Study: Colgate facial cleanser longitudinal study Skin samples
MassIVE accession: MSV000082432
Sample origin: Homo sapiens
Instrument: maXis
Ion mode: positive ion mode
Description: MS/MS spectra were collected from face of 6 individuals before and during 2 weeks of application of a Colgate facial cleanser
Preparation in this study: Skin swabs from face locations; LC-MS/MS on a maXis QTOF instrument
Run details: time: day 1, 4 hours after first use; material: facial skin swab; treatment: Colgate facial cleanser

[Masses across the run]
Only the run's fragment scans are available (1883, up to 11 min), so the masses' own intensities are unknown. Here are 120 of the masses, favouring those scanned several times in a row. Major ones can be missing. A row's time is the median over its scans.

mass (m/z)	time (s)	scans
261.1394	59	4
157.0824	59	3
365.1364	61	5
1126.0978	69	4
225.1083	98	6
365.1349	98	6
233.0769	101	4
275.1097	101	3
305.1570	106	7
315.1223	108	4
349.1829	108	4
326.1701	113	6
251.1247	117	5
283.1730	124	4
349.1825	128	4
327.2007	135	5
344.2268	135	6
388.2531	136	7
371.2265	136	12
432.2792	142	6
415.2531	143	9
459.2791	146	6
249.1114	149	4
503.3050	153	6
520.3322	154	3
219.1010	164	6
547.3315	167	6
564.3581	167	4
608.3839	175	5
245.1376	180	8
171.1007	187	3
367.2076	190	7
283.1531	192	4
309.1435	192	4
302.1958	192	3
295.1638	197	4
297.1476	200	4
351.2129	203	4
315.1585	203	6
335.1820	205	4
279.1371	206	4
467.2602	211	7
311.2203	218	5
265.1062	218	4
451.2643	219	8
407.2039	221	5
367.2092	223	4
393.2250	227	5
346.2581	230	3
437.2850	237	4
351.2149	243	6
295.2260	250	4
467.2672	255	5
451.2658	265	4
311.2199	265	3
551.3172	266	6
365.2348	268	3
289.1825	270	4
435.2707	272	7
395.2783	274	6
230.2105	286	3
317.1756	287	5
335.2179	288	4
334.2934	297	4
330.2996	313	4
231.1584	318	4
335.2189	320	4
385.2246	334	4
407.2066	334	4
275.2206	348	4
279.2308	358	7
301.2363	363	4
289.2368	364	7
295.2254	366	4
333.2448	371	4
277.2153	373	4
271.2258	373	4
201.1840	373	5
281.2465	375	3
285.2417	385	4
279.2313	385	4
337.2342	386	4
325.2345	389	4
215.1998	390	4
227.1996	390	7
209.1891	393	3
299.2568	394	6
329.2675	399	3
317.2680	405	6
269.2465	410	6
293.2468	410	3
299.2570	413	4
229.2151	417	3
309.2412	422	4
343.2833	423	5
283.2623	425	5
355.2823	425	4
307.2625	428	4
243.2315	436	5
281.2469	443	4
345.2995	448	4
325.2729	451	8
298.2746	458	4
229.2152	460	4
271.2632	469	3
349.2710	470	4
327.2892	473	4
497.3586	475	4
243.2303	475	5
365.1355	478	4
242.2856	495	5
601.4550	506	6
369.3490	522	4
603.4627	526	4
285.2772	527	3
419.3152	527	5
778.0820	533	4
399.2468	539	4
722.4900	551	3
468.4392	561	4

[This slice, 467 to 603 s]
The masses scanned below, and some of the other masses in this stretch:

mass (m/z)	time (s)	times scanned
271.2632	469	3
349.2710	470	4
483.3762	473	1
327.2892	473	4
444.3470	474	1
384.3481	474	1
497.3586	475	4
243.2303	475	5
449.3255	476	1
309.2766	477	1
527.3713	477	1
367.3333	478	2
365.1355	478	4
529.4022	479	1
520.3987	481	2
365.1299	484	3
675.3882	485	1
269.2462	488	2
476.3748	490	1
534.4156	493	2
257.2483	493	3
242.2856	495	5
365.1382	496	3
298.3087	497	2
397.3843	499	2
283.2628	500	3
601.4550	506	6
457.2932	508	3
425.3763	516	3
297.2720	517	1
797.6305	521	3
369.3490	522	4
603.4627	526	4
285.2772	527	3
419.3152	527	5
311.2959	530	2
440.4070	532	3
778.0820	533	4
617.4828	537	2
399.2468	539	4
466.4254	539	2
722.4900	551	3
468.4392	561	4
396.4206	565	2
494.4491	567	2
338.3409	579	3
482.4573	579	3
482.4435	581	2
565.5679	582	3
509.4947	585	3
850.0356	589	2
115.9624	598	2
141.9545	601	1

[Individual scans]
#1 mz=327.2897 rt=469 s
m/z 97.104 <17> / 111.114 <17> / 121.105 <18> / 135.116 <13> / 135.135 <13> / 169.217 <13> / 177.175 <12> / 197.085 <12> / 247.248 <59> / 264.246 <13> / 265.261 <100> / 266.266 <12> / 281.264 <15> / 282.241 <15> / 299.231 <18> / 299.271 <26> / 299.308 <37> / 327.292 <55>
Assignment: The ion is C20H39O3+. This scan alone may not settle the call. Some main peaks are unassigned, so the spectrum may be mixed.

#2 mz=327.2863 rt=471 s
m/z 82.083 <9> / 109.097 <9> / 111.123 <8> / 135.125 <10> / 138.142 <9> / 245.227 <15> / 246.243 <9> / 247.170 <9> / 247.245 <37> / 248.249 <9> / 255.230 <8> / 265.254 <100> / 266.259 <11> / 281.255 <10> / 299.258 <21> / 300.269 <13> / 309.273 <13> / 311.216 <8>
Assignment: C20H39O3+; most likely C20H38O3 as [M+H]+. No structure assigned. This scan alone may not settle the call.
Peak formulas, by exact mass:
  245.227 C18H29+
  255.230 C16H31O2+ loss of C4H8O
  265.254 C18H33O+ loss of C2H6O2
  299.258 C18H35O3+ loss of C2H4

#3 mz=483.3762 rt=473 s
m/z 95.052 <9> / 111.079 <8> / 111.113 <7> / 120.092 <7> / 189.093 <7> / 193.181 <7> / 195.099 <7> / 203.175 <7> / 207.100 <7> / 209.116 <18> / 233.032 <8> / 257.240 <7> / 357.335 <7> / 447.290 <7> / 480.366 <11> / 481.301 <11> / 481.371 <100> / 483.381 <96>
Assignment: Tentative composition C30H52NaO3+. This scan alone may not settle the call.

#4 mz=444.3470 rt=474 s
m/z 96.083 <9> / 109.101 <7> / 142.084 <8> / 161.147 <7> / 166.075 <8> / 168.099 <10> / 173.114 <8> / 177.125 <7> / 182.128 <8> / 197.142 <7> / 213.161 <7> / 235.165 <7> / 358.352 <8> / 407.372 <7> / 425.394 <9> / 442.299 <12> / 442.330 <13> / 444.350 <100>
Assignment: Tentative composition C28H46NO3+. This scan alone may not settle the call.

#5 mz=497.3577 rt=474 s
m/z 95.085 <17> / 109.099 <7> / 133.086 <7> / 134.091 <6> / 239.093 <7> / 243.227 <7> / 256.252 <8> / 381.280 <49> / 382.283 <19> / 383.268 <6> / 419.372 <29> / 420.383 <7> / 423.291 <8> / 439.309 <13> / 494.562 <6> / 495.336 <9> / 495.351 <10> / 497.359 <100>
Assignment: The ion is C30H50NaO4+. This scan alone may not settle the call.

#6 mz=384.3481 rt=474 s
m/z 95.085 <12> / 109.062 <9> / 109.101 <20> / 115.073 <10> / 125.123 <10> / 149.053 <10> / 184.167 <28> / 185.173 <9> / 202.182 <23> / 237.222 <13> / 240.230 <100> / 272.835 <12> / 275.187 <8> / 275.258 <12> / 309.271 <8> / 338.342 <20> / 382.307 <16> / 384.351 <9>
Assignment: Tentative composition C23H46NO3+.
Peak formulas, by exact mass:
  95.085 C7H11+
  109.101 C8H13+
  237.222 C16H29O+
  240.230 C15H30NO+
  275.258 C16H35O3+
  338.342 C22H44NO+ loss of CH2O2
  384.351 C23H46NO3+ precursor
Possible structures for C23H45NO3 [M+H]+ (probability):
  11-(dodecanoylamino)undecanoic acid, CCCCCCCCCCCC(=O)NCCCCCCCCCCC(=O)O 0.09
  2-[dodecanoyl(methyl)amino]ethyl octanoate, CCCCCCCCCCCC(=O)N(C)CCOC(=O)CCCCCCC 0.03
  none of these 0.88

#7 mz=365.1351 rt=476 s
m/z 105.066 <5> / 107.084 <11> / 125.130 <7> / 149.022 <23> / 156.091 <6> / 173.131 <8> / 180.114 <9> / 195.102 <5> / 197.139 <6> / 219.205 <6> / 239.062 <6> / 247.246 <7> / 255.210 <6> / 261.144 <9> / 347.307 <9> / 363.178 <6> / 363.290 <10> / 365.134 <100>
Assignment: Tentative composition C20H22NaO5+. This scan alone may not settle the call.

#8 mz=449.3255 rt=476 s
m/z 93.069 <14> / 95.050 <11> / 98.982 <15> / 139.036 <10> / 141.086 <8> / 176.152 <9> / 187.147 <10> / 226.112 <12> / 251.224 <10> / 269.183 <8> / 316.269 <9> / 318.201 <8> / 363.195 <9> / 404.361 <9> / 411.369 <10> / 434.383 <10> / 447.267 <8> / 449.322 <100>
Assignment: Tentative composition C27H45O5+. This scan alone may not settle the call.

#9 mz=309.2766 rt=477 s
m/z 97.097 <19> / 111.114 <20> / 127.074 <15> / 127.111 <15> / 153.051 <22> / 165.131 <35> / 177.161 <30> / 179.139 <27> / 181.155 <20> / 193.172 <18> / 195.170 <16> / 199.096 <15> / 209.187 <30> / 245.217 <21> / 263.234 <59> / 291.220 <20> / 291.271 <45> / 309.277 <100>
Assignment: Tentative composition C20H37O2+. Some main peaks are unassigned, so the spectrum may be mixed.

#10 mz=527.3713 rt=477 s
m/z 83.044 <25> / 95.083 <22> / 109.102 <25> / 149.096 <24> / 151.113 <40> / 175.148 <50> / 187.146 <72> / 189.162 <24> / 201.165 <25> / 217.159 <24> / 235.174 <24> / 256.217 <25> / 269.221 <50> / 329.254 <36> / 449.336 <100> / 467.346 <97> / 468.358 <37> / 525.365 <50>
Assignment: Tentative composition C33H51O5+. Some main peaks are unassigned, so the spectrum may be mixed.

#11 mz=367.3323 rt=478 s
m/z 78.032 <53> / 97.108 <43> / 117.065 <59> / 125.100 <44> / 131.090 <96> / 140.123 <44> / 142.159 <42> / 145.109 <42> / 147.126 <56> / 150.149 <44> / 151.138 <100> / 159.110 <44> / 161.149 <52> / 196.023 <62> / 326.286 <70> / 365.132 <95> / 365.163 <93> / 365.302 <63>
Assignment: Tentative composition C27H43+. This scan alone may not settle the call.

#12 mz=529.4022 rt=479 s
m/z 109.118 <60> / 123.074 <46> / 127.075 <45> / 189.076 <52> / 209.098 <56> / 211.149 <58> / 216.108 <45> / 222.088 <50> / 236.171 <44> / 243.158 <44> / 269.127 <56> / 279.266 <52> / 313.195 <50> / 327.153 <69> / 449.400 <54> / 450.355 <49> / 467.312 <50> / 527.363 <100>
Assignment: Tentative composition C28H58NaO7+. Another ion of the same compound would help confirm this.

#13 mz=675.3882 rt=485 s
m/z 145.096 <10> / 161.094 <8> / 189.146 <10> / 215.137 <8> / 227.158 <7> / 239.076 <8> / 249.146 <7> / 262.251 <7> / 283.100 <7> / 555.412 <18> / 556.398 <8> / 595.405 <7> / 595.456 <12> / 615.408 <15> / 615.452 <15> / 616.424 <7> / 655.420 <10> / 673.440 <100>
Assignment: Fragments with one fitting formula: 145.096 C6H13N2O2+.

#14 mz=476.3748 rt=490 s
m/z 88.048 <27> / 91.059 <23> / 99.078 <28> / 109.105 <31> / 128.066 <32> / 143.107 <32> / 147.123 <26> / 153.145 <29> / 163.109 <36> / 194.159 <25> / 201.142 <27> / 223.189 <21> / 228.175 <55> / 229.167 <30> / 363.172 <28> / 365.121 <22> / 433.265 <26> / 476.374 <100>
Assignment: Fragments with one fitting formula: 147.123 C5H15N4O+.

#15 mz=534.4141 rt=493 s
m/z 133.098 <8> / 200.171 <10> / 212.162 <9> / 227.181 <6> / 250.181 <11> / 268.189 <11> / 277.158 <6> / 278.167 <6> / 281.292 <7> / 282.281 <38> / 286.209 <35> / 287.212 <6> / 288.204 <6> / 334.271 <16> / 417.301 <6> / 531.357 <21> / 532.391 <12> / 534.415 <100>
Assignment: Tentative composition C32H56NO5+.

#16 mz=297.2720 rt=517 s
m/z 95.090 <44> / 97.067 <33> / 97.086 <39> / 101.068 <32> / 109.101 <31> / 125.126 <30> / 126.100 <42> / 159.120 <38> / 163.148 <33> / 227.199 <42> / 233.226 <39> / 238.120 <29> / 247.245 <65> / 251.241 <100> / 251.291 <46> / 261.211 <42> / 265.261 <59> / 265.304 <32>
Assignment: Unassigned.

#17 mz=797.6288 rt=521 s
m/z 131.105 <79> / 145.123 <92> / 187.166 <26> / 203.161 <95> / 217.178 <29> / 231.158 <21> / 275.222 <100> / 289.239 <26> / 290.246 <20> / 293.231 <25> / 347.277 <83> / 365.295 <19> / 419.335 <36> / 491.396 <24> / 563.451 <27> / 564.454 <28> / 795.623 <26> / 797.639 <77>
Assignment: No annotation.

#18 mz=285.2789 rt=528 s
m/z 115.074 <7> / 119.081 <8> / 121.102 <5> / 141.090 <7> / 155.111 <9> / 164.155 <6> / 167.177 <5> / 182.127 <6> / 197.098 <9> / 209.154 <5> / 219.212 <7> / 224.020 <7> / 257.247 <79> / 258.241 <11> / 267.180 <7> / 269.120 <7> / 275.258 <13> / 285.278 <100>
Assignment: [M+H]+ of C18H36O2: ethyl hexadecanoate, CCCCCCCCCCCCCCCC(=O)OCC, or an isomer much like it. Likely class: Fatty Acyls.
Peak formulas, by exact mass:
  115.074 C6H11O2+
  121.102 C9H13+
  219.212 C16H27+
  257.247 C16H33O2+ loss of C2H4
  285.278 C18H37O2+ precursor
Possible structures for C18H36O2 [M+H]+ (probability):
  ethyl hexadecanoate, CCCCCCCCCCCCCCCC(=O)OCC 0.43
  none of these 0.57

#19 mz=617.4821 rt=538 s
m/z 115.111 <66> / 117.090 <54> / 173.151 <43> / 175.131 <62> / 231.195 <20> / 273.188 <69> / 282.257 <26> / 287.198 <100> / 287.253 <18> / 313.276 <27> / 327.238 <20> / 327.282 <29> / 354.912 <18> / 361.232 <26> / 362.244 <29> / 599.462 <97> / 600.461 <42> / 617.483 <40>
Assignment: Tentative composition C38H65O6+. This scan alone may not settle the call.

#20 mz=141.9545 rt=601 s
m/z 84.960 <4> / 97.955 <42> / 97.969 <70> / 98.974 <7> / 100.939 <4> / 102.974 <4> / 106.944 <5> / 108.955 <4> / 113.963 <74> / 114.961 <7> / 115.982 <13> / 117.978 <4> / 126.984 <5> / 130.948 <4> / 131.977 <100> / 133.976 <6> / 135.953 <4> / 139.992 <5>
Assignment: Reads as inorganic or metal-containing ion.

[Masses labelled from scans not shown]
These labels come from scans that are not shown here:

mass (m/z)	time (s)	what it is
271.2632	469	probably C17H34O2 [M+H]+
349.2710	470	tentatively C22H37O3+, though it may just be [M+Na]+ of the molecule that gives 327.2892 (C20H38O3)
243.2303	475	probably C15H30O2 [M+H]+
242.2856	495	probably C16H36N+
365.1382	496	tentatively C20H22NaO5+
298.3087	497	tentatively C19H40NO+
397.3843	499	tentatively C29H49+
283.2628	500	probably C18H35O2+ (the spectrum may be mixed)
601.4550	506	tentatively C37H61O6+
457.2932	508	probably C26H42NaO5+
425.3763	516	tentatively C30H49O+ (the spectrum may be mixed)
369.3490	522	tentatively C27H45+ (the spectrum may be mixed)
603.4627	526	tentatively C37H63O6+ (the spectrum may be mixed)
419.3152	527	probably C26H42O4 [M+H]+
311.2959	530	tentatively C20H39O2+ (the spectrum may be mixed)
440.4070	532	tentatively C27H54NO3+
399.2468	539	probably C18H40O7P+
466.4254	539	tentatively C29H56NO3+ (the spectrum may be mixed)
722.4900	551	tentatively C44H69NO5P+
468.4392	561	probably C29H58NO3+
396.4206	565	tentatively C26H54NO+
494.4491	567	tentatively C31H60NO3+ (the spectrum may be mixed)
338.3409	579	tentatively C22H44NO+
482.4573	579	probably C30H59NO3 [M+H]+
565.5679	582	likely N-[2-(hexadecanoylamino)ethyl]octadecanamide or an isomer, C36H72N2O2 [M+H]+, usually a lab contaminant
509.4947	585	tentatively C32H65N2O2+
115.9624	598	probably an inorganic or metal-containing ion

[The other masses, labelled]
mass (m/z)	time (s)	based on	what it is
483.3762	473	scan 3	tentatively C30H52NaO3+
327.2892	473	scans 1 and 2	probably C20H38O3 [M+H]+
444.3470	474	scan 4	tentatively C28H46NO3+
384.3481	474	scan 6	tentatively C23H46NO3+
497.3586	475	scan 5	probably C30H50NaO4+
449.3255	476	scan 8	tentatively C27H45O5+
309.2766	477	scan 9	tentatively C20H37O2+ (the spectrum may be mixed)
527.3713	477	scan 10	tentatively C33H51O5+ (the spectrum may be mixed)
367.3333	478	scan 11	tentatively C27H43+
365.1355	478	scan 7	tentatively C20H22NaO5+
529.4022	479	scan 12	tentatively C28H58NaO7+
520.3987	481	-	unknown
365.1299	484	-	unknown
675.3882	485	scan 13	unknown
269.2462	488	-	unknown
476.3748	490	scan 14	unknown
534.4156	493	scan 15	tentatively C32H56NO5+
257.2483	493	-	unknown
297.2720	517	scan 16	unknown
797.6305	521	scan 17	unknown
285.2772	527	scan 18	ethyl hexadecanoate or an isomer, C18H36O2 [M+H]+
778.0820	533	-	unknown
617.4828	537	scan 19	tentatively C38H65O6+
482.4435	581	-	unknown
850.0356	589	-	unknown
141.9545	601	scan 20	probably an inorganic or metal-containing ion